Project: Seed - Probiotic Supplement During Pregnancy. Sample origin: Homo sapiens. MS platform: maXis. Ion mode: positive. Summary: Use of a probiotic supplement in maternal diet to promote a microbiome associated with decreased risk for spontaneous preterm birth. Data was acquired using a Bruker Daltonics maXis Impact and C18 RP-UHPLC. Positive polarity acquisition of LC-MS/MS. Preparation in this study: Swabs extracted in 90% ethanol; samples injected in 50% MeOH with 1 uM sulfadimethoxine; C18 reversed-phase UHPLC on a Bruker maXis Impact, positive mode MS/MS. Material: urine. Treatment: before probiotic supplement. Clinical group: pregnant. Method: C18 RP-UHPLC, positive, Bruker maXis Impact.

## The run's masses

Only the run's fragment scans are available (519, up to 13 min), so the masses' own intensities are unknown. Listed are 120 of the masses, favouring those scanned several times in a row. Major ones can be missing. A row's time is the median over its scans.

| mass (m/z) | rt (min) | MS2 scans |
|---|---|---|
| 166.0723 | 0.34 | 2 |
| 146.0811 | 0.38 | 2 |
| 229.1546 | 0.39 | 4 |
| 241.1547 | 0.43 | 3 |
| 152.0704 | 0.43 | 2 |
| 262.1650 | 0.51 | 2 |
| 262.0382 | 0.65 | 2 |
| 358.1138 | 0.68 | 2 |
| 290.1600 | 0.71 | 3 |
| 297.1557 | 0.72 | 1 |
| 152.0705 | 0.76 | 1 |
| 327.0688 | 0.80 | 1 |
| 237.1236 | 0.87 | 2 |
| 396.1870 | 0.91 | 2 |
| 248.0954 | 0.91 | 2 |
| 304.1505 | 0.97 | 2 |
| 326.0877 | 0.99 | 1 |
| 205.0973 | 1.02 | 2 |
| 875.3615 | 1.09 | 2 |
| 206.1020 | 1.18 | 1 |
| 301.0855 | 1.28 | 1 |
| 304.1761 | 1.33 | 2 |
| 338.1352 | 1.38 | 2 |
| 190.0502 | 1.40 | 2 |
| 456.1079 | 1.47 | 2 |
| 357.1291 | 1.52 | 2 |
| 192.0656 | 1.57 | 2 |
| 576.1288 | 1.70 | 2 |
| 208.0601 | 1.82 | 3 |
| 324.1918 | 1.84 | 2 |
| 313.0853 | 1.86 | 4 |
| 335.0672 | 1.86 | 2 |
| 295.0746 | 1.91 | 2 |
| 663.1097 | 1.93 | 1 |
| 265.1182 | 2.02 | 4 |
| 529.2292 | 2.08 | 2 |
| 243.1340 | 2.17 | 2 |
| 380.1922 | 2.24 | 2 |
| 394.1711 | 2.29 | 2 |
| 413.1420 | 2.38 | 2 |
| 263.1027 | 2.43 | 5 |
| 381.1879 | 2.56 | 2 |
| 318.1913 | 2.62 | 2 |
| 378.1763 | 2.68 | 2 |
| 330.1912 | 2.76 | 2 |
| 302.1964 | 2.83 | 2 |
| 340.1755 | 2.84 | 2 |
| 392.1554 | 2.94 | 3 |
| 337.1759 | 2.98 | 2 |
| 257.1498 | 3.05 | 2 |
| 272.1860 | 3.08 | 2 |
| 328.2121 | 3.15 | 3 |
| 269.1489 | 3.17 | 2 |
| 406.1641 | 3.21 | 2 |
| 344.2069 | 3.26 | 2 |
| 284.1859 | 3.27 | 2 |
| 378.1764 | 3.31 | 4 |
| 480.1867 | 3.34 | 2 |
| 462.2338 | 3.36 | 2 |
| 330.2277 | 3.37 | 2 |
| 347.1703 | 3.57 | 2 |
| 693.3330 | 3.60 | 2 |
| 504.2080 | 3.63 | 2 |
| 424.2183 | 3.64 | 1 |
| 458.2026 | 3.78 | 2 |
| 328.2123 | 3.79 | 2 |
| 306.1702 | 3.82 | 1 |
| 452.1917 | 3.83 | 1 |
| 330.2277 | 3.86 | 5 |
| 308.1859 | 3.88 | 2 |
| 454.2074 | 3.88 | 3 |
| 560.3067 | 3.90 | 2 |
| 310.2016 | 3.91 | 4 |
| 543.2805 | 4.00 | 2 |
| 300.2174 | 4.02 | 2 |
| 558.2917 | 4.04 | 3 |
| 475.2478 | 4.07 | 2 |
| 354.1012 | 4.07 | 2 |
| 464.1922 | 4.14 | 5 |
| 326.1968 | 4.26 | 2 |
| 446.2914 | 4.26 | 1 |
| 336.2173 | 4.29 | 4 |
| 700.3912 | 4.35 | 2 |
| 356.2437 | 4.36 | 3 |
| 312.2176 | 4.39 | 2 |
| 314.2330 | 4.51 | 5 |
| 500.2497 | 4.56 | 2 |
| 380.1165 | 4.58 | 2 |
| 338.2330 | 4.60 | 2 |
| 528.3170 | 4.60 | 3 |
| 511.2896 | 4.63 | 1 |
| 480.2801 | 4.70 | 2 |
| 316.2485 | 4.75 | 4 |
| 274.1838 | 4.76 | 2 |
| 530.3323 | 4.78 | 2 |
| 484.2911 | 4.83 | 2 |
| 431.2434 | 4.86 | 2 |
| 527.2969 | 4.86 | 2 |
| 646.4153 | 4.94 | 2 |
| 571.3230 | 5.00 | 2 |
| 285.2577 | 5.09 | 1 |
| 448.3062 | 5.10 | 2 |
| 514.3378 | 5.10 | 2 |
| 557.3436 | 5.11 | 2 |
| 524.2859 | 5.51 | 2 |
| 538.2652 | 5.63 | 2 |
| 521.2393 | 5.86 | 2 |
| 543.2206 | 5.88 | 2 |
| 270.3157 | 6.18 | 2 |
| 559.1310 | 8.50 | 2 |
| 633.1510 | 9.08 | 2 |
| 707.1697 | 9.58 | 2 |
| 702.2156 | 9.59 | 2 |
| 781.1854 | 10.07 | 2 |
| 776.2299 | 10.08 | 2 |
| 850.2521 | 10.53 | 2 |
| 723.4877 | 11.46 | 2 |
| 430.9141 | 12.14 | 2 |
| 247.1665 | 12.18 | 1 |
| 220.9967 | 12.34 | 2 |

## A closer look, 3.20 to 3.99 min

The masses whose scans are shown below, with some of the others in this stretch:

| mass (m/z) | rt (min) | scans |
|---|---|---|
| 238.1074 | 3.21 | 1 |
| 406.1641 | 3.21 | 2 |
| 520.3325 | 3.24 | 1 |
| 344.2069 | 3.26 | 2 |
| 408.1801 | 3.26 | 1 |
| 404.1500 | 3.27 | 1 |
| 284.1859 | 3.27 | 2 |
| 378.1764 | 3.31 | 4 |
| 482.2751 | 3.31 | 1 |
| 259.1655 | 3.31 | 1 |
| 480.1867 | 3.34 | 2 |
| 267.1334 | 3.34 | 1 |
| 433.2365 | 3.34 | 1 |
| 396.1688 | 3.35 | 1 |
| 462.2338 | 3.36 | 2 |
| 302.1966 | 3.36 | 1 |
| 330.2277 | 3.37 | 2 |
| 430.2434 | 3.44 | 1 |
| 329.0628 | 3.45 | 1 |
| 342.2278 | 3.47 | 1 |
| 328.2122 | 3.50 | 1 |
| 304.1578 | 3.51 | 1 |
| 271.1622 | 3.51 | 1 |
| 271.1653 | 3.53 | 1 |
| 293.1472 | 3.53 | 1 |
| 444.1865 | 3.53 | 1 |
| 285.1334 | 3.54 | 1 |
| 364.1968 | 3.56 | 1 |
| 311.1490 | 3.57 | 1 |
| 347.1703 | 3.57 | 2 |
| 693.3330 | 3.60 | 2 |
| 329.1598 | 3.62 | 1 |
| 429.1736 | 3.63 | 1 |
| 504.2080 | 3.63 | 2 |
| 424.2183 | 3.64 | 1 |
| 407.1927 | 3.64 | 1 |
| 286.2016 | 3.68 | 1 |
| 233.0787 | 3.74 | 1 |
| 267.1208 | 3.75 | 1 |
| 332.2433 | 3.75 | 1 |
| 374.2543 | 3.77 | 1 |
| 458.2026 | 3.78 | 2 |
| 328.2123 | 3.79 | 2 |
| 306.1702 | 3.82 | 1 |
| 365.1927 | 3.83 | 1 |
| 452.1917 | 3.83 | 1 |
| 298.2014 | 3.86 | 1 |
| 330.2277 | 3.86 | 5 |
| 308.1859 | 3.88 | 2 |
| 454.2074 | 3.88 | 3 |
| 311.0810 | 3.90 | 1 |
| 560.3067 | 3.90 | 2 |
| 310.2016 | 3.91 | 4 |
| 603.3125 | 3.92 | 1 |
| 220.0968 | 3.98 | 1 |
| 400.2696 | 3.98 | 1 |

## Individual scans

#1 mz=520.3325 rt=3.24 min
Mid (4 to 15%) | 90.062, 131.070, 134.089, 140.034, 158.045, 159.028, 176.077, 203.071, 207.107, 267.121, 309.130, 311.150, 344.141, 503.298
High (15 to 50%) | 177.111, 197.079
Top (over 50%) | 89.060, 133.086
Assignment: [M+NH4]+ of C22H46O12, probably undecaethylene glycol, OCCOCCOCCOCCOCCOCCOCCOCCOCCOCCOCCO. Class: Organooxygen compounds.
Possible structures for C22H46O12 [M+NH4]+ (probability): undecaethylene glycol, OCCOCCOCCOCCOCCOCCOCCOCCOCCOCCOCCO: 0.84 | CCOC(O)COCCOCCOCCOCCOCCOCCOCCOCCOCCO: 0.03 | not listed: 0.13
Annotated peaks: 203.071: C12H11O3+ | 177.111: C8H17O4+ | 159.028: C6H7O5+ | 158.045: C6H8NO4+ | 133.086: C6H13O3+ | 131.070: C6H11O3+ | 89.060: C4H9O2+

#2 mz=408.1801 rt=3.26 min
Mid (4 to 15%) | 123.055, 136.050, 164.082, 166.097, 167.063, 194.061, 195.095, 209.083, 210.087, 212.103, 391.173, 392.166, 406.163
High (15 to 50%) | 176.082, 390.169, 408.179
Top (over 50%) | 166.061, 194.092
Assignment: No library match. Tentative formulas, best first: C16H30N3O7S+, score 0.68. Top candidate: [M+H]+ of C16H29N3O7S. If C16H30N3O7S+: fragment formulas: 390.169 C16H28N3O6S+, 212.103 C9H14N3O3+, 210.087 C9H12N3O3+, 194.092 C9H12N3O2+, 176.082 C9H10N3O+, 166.097 C8H12N3O+, 166.061 C7H8N3O2+, 164.082 C8H10N3O+, 136.050 C6H6N3O+, 123.055 C6H7N2O+. Precursor loses H2O to 390.169.

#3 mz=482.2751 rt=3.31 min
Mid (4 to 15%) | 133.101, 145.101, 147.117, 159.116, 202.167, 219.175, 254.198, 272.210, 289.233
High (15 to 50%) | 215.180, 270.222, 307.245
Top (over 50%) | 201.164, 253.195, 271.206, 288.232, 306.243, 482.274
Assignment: Likely formula C25H39NO8 ([M+H]+, ion C25H40NO8+). Class: Steroids and steroid derivatives.
Annotated peaks: 482.274: precursor | 306.243: C19H32NO2+ | 288.232: C19H30NO+ | 271.206: C19H27O+ | 270.222: C19H28N+ | 253.195: C19H25+ | 219.175: C15H23O+ | 215.180: C16H23+ | 201.164: C15H21+ | 159.116: C12H15+ | 147.117: C11H15+ | 145.101: C11H13+ | 133.101: C10H13+

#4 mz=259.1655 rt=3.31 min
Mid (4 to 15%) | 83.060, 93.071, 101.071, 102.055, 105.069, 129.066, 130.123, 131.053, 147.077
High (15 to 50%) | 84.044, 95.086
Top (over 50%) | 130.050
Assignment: Tentatively 4-methylhexanoylglutamine, CCC(C)CCC(=O)NC(CCC(N)=O)C(=O)O or a related isomer (C12H22N2O4, [M+H]+). Class: Carboxylic acids and derivatives.
Annotated peaks: 130.123: C7H16NO+ | 130.050: C5H8NO3+ | 129.066: C5H9N2O2+ | 105.069: C8H9+ | 102.055: C4H8NO2+ | 101.071: C4H9N2O+ | 95.086: C7H11+ | 84.044: C4H6NO+ | 83.060: C4H7N2+

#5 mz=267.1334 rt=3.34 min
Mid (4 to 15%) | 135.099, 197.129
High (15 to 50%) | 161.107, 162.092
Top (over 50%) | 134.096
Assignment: Likely formula C13H18N2O4 ([M+H]+, ion C13H19N2O4+). Class: Carboxylic acids and derivatives. This scan alone may not settle the call.
Possible structures for C13H18N2O4 [M+H]+ (probability): CC(=O)NC(CCCCn1cccc1C=O)C(=O)O (in silico): 0.16 | not listed: 0.84
Annotated peaks: 162.092: C10H12NO+ | 161.107: C10H13N2+ | 134.096: C9H12N+

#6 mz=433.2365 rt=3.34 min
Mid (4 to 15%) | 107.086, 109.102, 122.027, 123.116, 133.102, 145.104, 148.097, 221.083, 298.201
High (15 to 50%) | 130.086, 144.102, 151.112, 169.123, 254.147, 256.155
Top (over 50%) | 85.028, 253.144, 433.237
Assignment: Best ion formula, uncertain: C20H37N2O6S+.
Annotated peaks: 433.237: precursor | 298.201: C16H28NO4+ | 169.123: C10H17O2+ | 151.112: C10H15O+ | 148.097: C6H14NO3+ | 144.102: C7H14NO2+ | 133.102: C10H13+ | 130.086: C6H12NO2+ | 123.116: C9H15+ | 122.027: C3H8NO2S+ | 107.086: C8H11+ | 85.028: C4H5O2+

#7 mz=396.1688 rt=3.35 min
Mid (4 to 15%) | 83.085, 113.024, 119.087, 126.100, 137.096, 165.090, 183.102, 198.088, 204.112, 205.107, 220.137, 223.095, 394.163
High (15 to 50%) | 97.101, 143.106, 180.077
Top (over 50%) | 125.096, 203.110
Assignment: Best ion formula, uncertain: C16H30NO8S+.
Annotated peaks: 220.137: C10H22NO2S+ | 205.107: C9H17O5+ | 203.110: C10H19O2S+ | 183.102: C10H15O3+ | 180.077: C10H12O3+• | 165.090: C10H13O2+ | 143.106: C8H15O2+ | 137.096: C9H13O+ | 125.096: C8H13O+ | 97.101: C7H13+ | 83.085: C6H11+

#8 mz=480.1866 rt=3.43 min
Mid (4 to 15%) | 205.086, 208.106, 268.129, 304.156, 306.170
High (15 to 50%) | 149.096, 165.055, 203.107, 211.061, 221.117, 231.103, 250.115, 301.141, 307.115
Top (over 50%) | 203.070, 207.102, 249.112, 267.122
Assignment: Best ion formula, uncertain: C23H30NO10+.
Annotated peaks: 306.170: C17H24NO4+ | 267.122: C14H19O5+ | 249.112: C14H17O4+ | 221.117: C13H17O3+ | 211.061: C10H11O5+ | 207.102: C12H15O3+ | 205.086: C12H13O3+ | 203.107: C13H15O2+ | 203.070: C12H11O3+ | 165.055: C9H9O3+ | 149.096: C10H13O+

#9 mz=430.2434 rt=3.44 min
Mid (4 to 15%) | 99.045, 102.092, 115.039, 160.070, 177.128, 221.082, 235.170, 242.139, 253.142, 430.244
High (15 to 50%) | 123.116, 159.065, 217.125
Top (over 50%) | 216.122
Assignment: [M+H]+ of C21H35NO8, probably COC(=O)CCC(=O)OCCN1C(C)(C)CC(OC(=O)CCC(=O)OC)CC1(C)C. Class: Carboxylic acids and derivatives.
Possible structures for C21H35NO8 [M+H]+ (probability): COC(=O)CCC(=O)OCCN1C(C)(C)CC(OC(=O)CCC(=O)OC)CC1(C)C: 0.76 | not listed: 0.24
Annotated peaks: 242.139: C12H20NO4+ | 235.170: C15H23O2+ | 216.122: C10H18NO4+ | 159.065: C7H11O4+ | 123.116: C9H15+ | 115.039: C5H7O3+ | 102.092: C5H12NO+ | 99.045: C5H7O2+

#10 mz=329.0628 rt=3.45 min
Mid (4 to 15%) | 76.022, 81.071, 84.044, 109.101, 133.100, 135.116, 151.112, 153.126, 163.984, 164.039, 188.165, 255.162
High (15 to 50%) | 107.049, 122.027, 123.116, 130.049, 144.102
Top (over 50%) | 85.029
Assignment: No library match. Formula: undetermined. By mass alone: 109.101 C8H13+, 107.049 C7H7O+, 85.029 C4H5O2+, 84.044 C4H6NO+.

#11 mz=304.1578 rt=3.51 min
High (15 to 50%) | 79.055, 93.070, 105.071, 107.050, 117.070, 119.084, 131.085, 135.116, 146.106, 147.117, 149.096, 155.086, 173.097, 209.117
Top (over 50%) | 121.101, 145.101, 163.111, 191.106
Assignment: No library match. Tentative formulas, best first: C14H26NO4S+, score 0.47. By mass alone: 145.101 C11H13+, 135.116 C10H15+, 131.085 C10H11+, 121.101 C9H13+, 117.070 C9H9+.

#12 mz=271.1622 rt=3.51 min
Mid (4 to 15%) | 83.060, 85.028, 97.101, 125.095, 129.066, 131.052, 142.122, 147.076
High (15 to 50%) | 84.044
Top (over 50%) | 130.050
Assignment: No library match. Formula: undetermined. By mass alone: 147.076 C5H11N2O3+, 97.101 C7H13+.

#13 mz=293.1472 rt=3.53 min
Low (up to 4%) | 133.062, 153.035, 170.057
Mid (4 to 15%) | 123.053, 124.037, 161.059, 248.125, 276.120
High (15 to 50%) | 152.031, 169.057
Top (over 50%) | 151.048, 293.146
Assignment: A weak lead: FA 8:1 amide of glutamine, C13H22N2O4, [M+Na]+.
Annotated peaks: 293.146: precursor | 276.120: C13H19NNaO4+ | 248.125: C12H19NNaO3+ | 169.057: C5H10N2NaO3+ | 161.059: C10H9O2+ | 152.031: C5H7NNaO3+ | 151.048: C5H8N2NaO2+ | 133.062: C7H10NaO+ | 124.037: C4H7NNaO2+ | 123.053: C4H8N2NaO+

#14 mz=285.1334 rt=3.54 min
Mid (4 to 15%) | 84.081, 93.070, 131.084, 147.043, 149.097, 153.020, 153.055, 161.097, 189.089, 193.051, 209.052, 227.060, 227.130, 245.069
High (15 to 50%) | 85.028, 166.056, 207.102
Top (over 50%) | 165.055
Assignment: Likely formula C14H20O6 ([M+H]+, ion C14H21O6+). This scan alone may not settle the call.
Annotated peaks: 207.102: C12H15O3+ | 165.055: C9H9O3+ | 153.055: C8H9O3+ | 147.043: C9H7O2+ | 131.084: C10H11+ | 93.070: C7H9+ | 85.028: C4H5O2+

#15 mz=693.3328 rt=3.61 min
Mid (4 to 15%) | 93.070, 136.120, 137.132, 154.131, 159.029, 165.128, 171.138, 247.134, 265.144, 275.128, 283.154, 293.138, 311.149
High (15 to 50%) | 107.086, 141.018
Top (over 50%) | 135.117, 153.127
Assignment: Best ion formula, uncertain: C32H53O16+.
Annotated peaks: 311.149: C16H23O6+ | 293.138: C16H21O5+ | 283.154: C15H23O5+ | 265.144: C15H21O4+ | 171.138: C10H19O2+ | 165.128: C11H17O+ | 159.029: C6H7O5+ | 153.127: C10H17O+ | 141.018: C6H5O4+ | 137.132: C10H17+ | 135.117: C10H15+ | 107.086: C8H11+ | 93.070: C7H9+

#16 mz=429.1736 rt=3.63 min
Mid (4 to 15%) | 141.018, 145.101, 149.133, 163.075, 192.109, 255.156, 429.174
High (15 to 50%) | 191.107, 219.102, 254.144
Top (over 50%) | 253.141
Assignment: Likely formula C18H30O10 ([M+Na]+, ion C18H30NaO10+).
Annotated peaks: 429.174: precursor | 255.156: C12H24NaO4+ | 253.141: C12H22NaO4+ | 219.102: C13H15O3+ | 191.107: C12H15O2+ | 163.075: C10H11O2+ | 149.133: C11H17+ | 145.101: C11H13+ | 141.018: C6H5O4+

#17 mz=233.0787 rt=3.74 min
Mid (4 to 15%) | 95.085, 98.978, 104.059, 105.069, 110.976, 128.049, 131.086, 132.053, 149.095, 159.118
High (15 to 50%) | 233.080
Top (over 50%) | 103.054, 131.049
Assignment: Likely formula C11H14O4 ([M+Na]+, ion C11H14NaO4+).
Possible structures for C11H14O4 [M+Na]+ (probability): Sinapyl alcohol, COc1cc(C=CCO)cc(OC)c1O: 0.13 | not listed: 0.87
Annotated peaks: 233.080: precursor | 131.086: C10H11+ | 131.049: C9H7O+ | 105.069: C8H9+ | 103.054: C8H7+ | 95.085: C7H11+

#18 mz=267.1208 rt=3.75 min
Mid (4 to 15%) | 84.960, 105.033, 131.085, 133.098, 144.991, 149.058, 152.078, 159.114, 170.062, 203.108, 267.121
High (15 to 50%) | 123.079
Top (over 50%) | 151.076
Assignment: Composition C12H20NaO5+; not identified further. This ion alone may not settle the call.

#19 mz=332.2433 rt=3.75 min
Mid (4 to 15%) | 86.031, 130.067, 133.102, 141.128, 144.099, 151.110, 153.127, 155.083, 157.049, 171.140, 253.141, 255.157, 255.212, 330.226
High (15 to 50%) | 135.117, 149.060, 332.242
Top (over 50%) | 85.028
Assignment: Composition C17H34NO5+; not identified further. This scan alone may not settle the call.
Annotated peaks: 332.242: precursor | 157.049: C7H9O4+ | 153.127: C10H17O+ | 149.060: C9H9O2+ | 135.117: C10H15+ | 85.028: C4H5O2+

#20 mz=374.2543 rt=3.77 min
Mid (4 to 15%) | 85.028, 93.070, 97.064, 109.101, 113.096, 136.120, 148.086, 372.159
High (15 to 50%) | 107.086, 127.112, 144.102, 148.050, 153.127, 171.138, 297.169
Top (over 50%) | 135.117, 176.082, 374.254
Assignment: Likely formula C19H35NO6 ([M+H]+, ion C19H36NO6+).
Possible structures for C19H35NO6 [M+H]+ (probability): CCCCCC(O)C1CCC(CC(=O)OC(CC(=O)[O-])C[N+](C)(C)C)O1 (in silico): 0.12 | not listed: 0.88
Annotated peaks: 374.254: precursor | 297.169: C16H25O5+ | 171.138: C10H19O2+ | 153.127: C10H17O+ | 144.102: C7H14NO2+ | 135.117: C10H15+ | 127.112: C8H15O+ | 113.096: C7H13O+ | 109.101: C8H13+ | 107.086: C8H11+ | 97.064: C6H9O+ | 93.070: C7H9+ | 85.028: C4H5O2+

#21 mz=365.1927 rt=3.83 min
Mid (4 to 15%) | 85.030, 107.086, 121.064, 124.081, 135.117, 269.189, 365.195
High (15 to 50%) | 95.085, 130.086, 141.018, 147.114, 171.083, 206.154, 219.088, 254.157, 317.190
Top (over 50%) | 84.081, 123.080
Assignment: Best ion formula, uncertain: C16H33N2O3S2+.
Possible structures for C16H32N2O3S2 [M+H]+ (probability): CSCCC(CCCCC(=O)NCCCCC(N)C(=O)O)SC (in silico): 0.12 | not listed: 0.88
Annotated peaks: 365.195: precursor | 317.190: C15H29N2O3S+ | 254.157: C14H24NOS+ | 219.088: C10H19OS2+ | 206.154: C13H20NO+ | 171.083: C9H15OS+ | 135.117: C10H15+ | 130.086: C6H12NO2+ | 123.080: C8H11O+ | 121.064: C8H9O+ | 107.086: C8H11+ | 95.085: C7H11+ | 84.081: C5H10N+

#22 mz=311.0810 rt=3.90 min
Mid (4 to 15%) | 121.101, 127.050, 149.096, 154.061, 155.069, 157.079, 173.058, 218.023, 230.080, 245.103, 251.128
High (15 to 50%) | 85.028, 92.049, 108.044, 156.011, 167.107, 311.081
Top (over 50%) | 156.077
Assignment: [M+H]+ of C12H14N4O4S, probably Sulfadimethoxine, COc1cc(NS(=O)(=O)c2ccc(N)cc2)nc(OC)n1. Class: Benzene and substituted derivatives.
Possible structures for C12H14N4O4S [M+H]+ (probability): Sulfadimethoxine, COc1cc(NS(=O)(=O)c2ccc(N)cc2)nc(OC)n1: 0.77 | sulphamoprine, COc1cc(OC)nc(NS(=O)(=O)c2ccc(N)cc2)n1: 0.09 | Sulfadoxine, COc1ncnc(NS(=O)(=O)c2ccc(N)cc2)c1OC: 0.05 | not listed: 0.09
Annotated peaks: 311.081: precursor | 245.103: C12H13N4O2+ | 218.023: C6H8N3O4S+ | 167.107: C10H15O2+ | 156.077: C6H10N3O2+ | 156.011: C6H6NO2S+ | 154.061: C6H8N3O2+ | 149.096: C10H13O+ | 127.050: C5H7N2O2+ | 121.101: C9H13+ | 108.044: C6H6NO+ | 92.049: C6H6N+ | 85.028: C4H5O2+

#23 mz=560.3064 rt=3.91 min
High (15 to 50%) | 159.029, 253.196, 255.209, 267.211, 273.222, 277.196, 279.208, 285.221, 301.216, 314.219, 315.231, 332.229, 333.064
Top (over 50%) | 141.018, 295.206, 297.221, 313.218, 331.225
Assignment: Likely formula C27H42O11 ([M+NH4]+, ion C27H46NO11+).

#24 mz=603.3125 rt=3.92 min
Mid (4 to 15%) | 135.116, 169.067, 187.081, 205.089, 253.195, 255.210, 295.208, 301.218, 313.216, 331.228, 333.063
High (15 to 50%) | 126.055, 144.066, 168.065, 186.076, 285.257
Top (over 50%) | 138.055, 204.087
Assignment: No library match. Formula: undetermined. By mass alone: 168.065 C8H10NO3+, 144.066 C6H10NO3+, 138.055 C7H8NO2+, 126.055 C6H8NO2+.

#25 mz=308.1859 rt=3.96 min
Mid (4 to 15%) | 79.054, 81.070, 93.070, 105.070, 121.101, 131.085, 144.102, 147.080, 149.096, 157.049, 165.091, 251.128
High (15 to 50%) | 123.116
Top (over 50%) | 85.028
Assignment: A weak lead: CAR 10:4, C17H25NO4, [M+H]+.
Annotated peaks: 251.128: C14H19O4+ | 165.091: C10H13O2+ | 157.049: C7H9O4+ | 149.096: C10H13O+ | 147.080: C10H11O+ | 144.102: C7H14NO2+ | 131.085: C10H11+ | 123.116: C9H15+ | 121.101: C9H13+ | 105.070: C8H9+ | 93.070: C7H9+ | 85.028: C4H5O2+ | 81.070: C6H9+ | 79.054: C6H7+

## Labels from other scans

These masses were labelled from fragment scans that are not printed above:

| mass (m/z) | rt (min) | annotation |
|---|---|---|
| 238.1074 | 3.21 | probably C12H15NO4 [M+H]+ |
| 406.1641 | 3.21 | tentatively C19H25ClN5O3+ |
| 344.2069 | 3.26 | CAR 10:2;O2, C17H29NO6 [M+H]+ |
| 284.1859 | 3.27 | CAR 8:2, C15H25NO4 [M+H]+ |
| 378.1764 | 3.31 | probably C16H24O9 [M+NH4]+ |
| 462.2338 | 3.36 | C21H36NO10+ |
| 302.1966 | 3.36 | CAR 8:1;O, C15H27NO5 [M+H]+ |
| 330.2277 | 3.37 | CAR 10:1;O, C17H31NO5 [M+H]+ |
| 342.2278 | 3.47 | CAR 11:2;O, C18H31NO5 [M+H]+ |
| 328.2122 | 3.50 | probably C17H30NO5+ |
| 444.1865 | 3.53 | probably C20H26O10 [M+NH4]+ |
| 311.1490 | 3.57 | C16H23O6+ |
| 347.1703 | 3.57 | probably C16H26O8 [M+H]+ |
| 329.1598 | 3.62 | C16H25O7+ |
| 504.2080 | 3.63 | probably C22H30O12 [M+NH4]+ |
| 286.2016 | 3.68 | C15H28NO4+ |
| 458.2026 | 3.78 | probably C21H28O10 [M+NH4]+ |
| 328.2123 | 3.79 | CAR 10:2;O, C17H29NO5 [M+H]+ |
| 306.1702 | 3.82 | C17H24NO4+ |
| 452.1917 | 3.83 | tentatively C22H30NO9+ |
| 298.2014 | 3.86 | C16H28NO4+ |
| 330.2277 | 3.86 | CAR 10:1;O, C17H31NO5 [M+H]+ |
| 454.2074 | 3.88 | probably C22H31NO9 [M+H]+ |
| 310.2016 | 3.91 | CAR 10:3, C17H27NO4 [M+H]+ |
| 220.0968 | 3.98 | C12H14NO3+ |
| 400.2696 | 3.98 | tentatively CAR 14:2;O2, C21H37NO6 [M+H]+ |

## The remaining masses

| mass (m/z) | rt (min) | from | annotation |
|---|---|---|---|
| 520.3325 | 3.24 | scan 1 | likely undecaethylene glycol, C22H46O12 [M+NH4]+, usually a lab contaminant |
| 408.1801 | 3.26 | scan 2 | unknown |
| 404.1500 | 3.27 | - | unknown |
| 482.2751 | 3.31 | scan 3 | probably C25H39NO8 [M+H]+ |
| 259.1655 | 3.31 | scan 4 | tentatively 4-methylhexanoylglutamine or an isomer, C12H22N2O4 [M+H]+ |
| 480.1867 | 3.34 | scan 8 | tentatively C23H30NO10+ |
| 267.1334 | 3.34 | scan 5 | probably C13H18N2O4 [M+H]+ |
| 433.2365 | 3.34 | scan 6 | tentatively C20H37N2O6S+ |
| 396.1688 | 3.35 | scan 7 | tentatively C16H30NO8S+ |
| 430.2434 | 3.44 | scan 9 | likely COC(=O)CCC(=O)OCCN1C(C)(C)CC(OC(=O)CCC(=O)OC)CC1(C)C, C21H35NO8 [M+H]+, usually a lab contaminant |
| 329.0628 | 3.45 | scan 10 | unknown |
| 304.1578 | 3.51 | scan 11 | unknown |
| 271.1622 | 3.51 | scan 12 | unknown |
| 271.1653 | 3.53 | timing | probably [M+H]+ of the molecule that gives 293.1472 (tentatively FA 8:1 amide of glutamine) |
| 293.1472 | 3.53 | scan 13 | tentatively FA 8:1 amide of glutamine, C13H22N2O4 [M+Na]+ |
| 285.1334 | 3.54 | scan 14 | probably C14H20O6 [M+H]+ |
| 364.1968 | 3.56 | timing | probably [M+NH4]+ of the molecule that gives 347.1703 (C16H26O8) |
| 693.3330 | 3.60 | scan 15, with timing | probably [2M+H]+ of the molecule that gives 347.1703 (C16H26O8) |
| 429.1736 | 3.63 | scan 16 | probably C18H30O10 [M+Na]+ |
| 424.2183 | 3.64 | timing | probably [M+NH4]+ of the molecule that gives 429.1736 (C18H30O10) |
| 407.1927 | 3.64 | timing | probably [M+H]+ of the molecule that gives 429.1736 (C18H30O10) |
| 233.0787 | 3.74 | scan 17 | probably C11H14O4 [M+Na]+ |
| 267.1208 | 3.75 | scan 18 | probably C12H20NaO5+ |
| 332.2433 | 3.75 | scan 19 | probably C17H34NO5+ |
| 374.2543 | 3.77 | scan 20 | probably C19H35NO6 [M+H]+ |
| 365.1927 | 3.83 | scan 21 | tentatively C16H33N2O3S2+ |
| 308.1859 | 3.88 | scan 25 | tentatively CAR 10:4, C17H25NO4 [M+H]+ |
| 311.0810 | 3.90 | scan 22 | likely Sulfadimethoxine, C12H14N4O4S [M+H]+, often an added standard |
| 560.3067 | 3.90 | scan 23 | probably C27H42O11 [M+NH4]+ |
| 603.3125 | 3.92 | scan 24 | unknown |

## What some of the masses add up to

- At 3.53 min, 2 masses probably come from one molecule, tentatively FA 8:1 amide of glutamine (C13H22N2O4): 293.1472 [M+Na]+ and 271.1653 [M+H]+.
- At 3.57 min, 3 masses probably come from one molecule, C16H26O8: 347.1703 [M+H]+, 364.1968 [M+NH4]+ and 693.3330 [2M+H]+.
- At 3.63 min, 3 masses probably come from one molecule, C18H30O10: 429.1736 [M+Na]+, 407.1927 [M+H]+ and 424.2183 [M+NH4]+.